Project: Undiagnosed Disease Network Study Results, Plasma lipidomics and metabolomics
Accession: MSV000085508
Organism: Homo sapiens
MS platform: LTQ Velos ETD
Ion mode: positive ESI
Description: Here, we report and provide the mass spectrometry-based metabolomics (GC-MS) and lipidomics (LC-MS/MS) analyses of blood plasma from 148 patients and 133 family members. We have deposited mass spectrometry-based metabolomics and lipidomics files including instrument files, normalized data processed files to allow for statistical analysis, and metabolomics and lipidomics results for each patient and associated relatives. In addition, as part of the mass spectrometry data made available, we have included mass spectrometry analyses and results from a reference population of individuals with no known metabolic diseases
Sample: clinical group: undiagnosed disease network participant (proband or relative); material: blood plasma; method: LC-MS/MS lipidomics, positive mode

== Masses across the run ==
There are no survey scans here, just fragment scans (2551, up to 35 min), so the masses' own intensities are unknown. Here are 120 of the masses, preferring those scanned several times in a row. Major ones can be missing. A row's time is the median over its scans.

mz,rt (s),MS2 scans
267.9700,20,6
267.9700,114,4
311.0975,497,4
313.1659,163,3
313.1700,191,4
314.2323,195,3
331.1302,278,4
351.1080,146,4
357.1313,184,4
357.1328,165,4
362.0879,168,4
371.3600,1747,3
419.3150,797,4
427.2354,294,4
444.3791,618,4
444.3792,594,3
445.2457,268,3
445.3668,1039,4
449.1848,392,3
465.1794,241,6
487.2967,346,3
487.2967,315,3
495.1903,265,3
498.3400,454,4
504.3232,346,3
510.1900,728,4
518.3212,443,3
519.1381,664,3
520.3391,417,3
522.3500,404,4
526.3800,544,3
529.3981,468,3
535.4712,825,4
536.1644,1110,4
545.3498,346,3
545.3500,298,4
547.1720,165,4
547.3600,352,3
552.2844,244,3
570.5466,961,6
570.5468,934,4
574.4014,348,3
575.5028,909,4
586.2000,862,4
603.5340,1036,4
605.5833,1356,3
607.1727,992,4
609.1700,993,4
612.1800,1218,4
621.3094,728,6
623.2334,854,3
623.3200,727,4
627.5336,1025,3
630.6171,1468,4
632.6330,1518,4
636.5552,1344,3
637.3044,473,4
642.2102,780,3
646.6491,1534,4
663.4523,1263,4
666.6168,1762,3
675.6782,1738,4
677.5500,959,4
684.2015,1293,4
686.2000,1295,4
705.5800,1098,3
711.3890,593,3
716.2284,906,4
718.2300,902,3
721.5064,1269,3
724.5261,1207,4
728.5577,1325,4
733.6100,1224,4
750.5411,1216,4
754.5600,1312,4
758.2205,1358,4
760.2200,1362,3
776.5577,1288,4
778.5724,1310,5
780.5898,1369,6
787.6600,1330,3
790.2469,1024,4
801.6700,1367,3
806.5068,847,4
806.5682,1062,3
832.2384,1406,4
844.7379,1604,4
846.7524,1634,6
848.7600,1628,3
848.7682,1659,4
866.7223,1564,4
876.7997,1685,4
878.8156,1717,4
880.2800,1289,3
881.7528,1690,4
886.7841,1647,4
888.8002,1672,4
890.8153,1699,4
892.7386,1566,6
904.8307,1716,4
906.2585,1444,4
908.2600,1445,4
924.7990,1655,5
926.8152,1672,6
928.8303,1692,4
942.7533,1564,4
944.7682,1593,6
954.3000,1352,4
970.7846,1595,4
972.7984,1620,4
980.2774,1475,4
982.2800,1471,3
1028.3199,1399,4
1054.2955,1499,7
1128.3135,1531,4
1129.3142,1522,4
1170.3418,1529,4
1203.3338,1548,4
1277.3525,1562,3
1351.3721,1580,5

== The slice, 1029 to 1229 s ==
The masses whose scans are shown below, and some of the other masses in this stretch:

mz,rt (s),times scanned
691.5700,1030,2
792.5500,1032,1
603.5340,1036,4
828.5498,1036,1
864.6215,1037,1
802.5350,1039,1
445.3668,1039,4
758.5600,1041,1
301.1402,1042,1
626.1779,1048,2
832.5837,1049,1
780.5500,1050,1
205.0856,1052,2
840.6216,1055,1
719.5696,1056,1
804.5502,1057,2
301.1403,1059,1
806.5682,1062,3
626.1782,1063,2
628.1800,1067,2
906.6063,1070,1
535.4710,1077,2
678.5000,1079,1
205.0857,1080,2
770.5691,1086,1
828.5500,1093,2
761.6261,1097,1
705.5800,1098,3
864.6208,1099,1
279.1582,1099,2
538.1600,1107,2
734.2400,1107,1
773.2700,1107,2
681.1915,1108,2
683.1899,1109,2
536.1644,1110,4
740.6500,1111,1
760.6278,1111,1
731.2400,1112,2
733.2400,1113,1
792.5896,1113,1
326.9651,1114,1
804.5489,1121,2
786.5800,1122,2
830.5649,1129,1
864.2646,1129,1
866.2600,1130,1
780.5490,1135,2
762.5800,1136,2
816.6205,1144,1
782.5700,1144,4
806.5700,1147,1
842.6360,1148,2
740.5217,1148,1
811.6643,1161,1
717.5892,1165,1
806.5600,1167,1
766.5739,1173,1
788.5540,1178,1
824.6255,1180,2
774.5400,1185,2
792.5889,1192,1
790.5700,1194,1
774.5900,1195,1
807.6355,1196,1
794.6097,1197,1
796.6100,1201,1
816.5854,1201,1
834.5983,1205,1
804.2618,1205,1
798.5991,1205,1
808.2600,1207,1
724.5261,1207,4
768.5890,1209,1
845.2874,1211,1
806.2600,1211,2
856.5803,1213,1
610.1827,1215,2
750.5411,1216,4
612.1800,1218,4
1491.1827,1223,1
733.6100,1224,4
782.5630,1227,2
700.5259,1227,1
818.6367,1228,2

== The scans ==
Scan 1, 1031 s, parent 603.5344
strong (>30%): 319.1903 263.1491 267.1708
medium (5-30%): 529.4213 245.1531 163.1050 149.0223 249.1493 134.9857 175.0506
Ion formula C39H71O4+; adduct and structure open. This scan alone may not settle the call.

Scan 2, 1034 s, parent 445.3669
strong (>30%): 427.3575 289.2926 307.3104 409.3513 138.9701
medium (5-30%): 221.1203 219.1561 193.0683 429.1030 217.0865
Best ion formula, uncertain: C29H49O3+. Much of the strong signal is not assigned to this ion.

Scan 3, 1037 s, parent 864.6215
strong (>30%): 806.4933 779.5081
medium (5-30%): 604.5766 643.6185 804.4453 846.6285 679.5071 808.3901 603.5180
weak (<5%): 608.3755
Best ion formula, uncertain: C46H90NO11S+. This scan alone may not settle the call. Much of the strong signal is not assigned to this ion.

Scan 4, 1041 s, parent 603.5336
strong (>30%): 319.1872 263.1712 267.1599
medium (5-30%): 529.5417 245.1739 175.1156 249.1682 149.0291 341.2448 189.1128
Best ion formula, uncertain: C39H71O4+. Much of the strong signal is not assigned to this ion.

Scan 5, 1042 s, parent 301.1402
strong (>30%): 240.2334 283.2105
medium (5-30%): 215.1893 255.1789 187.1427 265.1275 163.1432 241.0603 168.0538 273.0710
Ion formula C16H22NaO4+; adduct and structure open. This ion alone may not settle the call.

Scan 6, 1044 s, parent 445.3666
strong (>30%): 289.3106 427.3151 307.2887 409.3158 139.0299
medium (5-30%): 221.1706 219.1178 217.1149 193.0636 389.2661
Best ion formula, uncertain: C29H49O3+. This scan alone may not settle the call. Much of the strong signal is not assigned to this ion.

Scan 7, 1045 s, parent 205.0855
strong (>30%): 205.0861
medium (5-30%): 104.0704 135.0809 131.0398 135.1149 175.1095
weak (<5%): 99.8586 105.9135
Best ion formula, uncertain: C12H13O3+. This scan alone may not settle the call.

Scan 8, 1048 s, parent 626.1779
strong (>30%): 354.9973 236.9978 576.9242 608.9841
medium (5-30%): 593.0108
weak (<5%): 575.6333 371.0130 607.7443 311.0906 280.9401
Likely siloxane background ion. This scan alone may not settle the call. (p = 0.93)

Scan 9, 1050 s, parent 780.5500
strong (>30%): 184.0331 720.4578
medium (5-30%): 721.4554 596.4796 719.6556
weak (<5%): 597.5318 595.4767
Best ion formula, uncertain: C44H79NO8P+. This scan alone may not settle the call.

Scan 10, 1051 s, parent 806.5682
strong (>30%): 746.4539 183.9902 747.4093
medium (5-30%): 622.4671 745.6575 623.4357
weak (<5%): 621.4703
Best ion formula, uncertain: C46H81NO8P+. Much of the strong signal is not assigned to this ion.

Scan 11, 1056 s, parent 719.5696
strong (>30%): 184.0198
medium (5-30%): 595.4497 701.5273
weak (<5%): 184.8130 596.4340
Best ion formula, uncertain: C39H80N2O7P+. This scan alone may not settle the call.

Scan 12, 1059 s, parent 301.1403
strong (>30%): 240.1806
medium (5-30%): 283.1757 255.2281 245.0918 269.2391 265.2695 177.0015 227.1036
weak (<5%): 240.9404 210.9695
Ion formula C16H22NaO4+; adduct and structure open. This ion alone may not settle the call. Much of the strong signal is not assigned to this ion.

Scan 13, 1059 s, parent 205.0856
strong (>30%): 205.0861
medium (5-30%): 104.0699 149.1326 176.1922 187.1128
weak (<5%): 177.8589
Best ion formula, uncertain: C12H13O3+.

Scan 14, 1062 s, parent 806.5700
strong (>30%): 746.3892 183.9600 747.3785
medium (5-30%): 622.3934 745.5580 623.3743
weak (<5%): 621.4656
Best ion formula, uncertain: C46H81NO8P+. This scan alone may not settle the call. Much of the strong signal is not assigned to this ion.

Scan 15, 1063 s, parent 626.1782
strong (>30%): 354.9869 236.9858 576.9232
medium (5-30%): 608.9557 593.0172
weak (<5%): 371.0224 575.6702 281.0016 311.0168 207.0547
Likely siloxane background ion. This scan alone may not settle the call. (p = 0.93)

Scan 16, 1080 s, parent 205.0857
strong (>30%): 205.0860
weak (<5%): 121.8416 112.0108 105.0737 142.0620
Best ion formula, uncertain: C12H13O3+. This scan alone may not settle the call.

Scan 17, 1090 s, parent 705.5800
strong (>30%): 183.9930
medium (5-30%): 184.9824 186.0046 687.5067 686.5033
Best ion formula, uncertain: C40H82O7P+. This scan alone may not settle the call.

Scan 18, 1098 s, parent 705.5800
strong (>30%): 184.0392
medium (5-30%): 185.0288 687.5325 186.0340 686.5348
Best ion formula, uncertain: C40H82O7P+. This scan alone may not settle the call. Much of the strong signal is not assigned to this ion.

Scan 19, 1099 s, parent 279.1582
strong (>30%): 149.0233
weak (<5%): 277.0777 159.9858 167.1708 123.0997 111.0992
Likely formula C16H22O4 ([M+H]+, ion C16H23O4+). (p = 0.88). Class: Benzene and substituted derivatives.
Fragment ions: 149.0233 C8H5O3+
Ranked candidates for C16H22O4 [M+H]+: Dibutyl phthalate, CCCCOC(=O)c1ccccc1C(=O)OCCCC (0.28); Diisobutyl phthalate, CC(C)COC(=O)c1ccccc1C(=O)OCC(C)C (0.06); Octyl hydrogen phthalate, CCCCCCCCOC(=O)c1ccccc1C(=O)O (0.06); not listed (0.60)

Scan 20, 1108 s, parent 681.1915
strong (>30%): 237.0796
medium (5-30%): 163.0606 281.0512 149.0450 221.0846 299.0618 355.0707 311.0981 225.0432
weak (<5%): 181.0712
Ranked ion formulas (unconfirmed): C34H37N2O9S2+ 0.09.

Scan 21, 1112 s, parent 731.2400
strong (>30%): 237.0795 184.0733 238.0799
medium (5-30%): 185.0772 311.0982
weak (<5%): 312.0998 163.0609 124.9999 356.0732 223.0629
Ranked ion formulas (unconfirmed): C36H40N2NaO13+ 0.12.

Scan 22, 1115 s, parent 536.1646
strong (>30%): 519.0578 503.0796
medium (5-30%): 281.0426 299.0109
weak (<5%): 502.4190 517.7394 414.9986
Likely siloxane background ion. This scan alone may not settle the call. (p = 0.93)

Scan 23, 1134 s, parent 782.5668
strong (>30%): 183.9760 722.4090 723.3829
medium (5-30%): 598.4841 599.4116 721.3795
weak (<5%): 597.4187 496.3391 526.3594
Best ion formula, uncertain: C44H81NO8P+. This scan alone may not settle the call. Much of the strong signal is not assigned to this ion.

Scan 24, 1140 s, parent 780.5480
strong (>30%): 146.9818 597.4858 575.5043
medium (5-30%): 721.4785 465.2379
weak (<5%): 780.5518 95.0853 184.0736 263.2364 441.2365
Likely formula C42H80NO8P ([M+Na]+, ion C42H80NNaO8P+). (p = 0.83). Class: Glycerophospholipids.
Fragment ions: 780.5518 precursor; 721.4785 C39H71NaO8P+; 575.5043 C37H67O4+; 465.2379 C23H39NaO6P+; 146.9818 C2H5NaO4P+

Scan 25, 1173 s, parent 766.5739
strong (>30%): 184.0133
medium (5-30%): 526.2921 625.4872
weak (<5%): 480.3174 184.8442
Best ion formula, uncertain: C44H81NO7P+. (p = 0.77). Class: Glycerophospholipids. This scan alone may not settle the call.
Fragment ions: 526.2921 C27H45NO7P+

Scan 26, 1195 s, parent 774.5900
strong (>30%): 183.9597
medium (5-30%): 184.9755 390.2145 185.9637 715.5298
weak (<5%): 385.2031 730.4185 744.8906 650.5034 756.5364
Best ion formula, uncertain: C46H80NO8+. This scan alone may not settle the call. Much of the strong signal is not assigned to this ion.

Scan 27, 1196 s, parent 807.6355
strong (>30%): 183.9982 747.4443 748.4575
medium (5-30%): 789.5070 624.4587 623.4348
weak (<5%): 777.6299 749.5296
Best ion formula, uncertain: C47H88N2O6P+. This scan alone may not settle the call. Much of the strong signal is not assigned to this ion.

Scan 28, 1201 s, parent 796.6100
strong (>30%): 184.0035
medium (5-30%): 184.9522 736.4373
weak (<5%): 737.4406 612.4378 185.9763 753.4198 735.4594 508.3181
A weak lead: PC 38:3, C46H86NO8P, [M+H-H2O]+. What was isolated is the M+2 isotope of that ion. (p = 0.57)

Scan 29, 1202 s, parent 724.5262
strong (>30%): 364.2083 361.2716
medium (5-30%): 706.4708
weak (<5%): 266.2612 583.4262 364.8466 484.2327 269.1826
Best ion formula, uncertain: C41H75NO7P+. This scan alone may not settle the call.

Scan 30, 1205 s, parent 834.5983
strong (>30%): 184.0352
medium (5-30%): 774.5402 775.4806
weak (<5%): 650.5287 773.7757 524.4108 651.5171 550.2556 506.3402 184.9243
Best ion formula, uncertain: C48H85NO8P+. This scan alone may not settle the call.

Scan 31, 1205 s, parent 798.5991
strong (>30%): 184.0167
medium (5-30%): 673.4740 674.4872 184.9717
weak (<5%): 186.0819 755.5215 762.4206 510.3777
Best ion formula, uncertain: C45H85NO8P+.
Fragment ions: 184.0167 C7H7NO3P+

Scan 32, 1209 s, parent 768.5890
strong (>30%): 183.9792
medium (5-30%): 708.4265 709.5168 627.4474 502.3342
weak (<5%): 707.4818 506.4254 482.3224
Likely formula C44H82NO7P ([M+H]+, ion C44H83NO7P+). (p = 0.79). Class: Glycerophospholipids. This scan alone may not settle the call.
Fragment ions: 709.5168 C41H74O7P+

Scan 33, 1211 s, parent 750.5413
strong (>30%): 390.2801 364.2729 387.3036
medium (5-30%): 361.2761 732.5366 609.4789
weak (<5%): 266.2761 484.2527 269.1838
Ion formula C43H77NO7P+; adduct and structure open. (p = 0.96). Class: Glycerophospholipids. This scan alone may not settle the call.
Fragment ions: 390.2801 C27H36NO+; 361.2761 C26H35N+•

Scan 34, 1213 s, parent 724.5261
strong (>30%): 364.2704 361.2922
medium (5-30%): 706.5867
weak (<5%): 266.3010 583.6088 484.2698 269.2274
Best ion formula, uncertain: C41H75NO7P+. This scan alone may not settle the call.

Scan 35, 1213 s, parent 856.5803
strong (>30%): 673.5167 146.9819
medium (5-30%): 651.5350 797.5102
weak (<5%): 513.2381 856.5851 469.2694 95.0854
A weak lead: PC 40:6, C48H84NO8P, [M+Na]+. (p = 0.61).
Fragment ions: 856.5851 precursor; 797.5102 C45H75NaO8P+; 513.2381 C27H39NaO6P+; 146.9819 C2H5NaO4P+

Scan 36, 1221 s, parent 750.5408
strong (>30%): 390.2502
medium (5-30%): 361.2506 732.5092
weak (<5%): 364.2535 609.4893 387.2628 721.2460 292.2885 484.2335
Best ion formula, uncertain: C43H77NO7P+. This scan alone may not settle the call.

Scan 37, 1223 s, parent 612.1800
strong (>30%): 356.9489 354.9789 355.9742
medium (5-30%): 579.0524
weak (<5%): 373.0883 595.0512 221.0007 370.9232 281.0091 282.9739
Likely siloxane background ion. This scan alone may not settle the call. (p = 0.87)

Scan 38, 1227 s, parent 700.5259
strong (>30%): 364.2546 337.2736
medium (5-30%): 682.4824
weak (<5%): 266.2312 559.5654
Best ion formula, uncertain: C39H75NO7P+. This scan alone may not settle the call.

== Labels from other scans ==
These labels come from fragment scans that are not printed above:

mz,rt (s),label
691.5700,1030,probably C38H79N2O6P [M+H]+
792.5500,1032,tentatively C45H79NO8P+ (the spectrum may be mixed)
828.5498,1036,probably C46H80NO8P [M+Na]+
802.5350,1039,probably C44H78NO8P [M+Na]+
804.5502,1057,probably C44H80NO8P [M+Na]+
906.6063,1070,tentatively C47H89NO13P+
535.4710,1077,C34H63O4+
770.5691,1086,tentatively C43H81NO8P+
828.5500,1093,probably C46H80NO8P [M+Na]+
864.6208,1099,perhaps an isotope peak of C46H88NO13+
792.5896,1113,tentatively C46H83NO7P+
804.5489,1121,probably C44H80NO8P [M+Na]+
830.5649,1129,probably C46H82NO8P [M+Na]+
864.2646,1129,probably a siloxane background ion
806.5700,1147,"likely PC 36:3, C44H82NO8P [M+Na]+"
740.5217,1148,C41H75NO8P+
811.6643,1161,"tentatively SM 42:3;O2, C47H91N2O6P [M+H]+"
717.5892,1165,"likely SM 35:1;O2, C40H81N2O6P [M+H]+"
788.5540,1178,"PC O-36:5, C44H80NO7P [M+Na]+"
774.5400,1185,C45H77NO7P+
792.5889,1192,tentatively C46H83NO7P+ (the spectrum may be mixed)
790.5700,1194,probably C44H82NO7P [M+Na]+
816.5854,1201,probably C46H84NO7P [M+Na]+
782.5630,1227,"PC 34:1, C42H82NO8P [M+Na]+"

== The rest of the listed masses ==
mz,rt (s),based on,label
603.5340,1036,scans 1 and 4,probably C39H71O4+
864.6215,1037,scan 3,tentatively C46H90NO11S+ (the spectrum may be mixed)
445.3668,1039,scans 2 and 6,tentatively C29H49O3+ (the spectrum may be mixed)
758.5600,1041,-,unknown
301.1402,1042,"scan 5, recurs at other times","probably C16H22NaO4+ (perhaps background, or a peak's tail)"
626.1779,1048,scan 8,probably a siloxane background ion
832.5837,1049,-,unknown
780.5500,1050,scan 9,tentatively C44H79NO8P+
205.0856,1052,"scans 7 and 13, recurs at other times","tentatively C12H13O3+ (perhaps background, or a peak's tail)"
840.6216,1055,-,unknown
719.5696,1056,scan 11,tentatively C39H80N2O7P+
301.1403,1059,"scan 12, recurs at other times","probably C16H22NaO4+ (the spectrum may be mixed) (perhaps background, or a peak's tail)"
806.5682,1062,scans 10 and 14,tentatively C46H81NO8P+ (the spectrum may be mixed)
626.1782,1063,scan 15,probably a siloxane background ion
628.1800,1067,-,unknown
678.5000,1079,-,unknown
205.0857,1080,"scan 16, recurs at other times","tentatively C12H13O3+ (perhaps background, or a peak's tail)"
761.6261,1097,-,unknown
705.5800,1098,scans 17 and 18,tentatively C40H82O7P+
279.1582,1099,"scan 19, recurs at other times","probably C16H22O4 [M+H]+ (perhaps background, or a peak's tail)"
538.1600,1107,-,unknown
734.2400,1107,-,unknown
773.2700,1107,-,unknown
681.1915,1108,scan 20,unknown
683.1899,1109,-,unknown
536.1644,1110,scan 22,probably a siloxane background ion
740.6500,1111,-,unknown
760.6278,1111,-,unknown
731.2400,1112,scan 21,unknown
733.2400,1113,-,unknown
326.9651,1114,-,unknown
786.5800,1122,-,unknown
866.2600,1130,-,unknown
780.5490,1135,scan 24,probably C42H80NO8P [M+Na]+
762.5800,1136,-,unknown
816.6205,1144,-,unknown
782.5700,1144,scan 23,tentatively C44H81NO8P+ (the spectrum may be mixed)
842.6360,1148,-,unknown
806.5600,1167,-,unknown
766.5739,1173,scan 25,tentatively C44H81NO7P+
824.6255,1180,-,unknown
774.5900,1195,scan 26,tentatively C46H80NO8+ (the spectrum may be mixed)
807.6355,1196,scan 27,tentatively C47H88N2O6P+ (the spectrum may be mixed)
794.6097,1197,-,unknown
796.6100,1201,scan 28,perhaps an isotope peak of C46H85NO7P+
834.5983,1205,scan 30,tentatively C48H85NO8P+
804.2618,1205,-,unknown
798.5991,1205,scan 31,tentatively C45H85NO8P+
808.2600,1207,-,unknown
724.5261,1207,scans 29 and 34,tentatively C41H75NO7P+
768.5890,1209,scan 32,probably C44H82NO7P [M+H]+
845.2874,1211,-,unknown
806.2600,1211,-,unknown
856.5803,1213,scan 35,"tentatively PC 40:6, C48H84NO8P [M+Na]+"
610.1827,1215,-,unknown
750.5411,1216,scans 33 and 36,probably C43H77NO7P+
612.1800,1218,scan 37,probably a siloxane background ion
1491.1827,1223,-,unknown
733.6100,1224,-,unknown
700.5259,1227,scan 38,tentatively C39H75NO7P+
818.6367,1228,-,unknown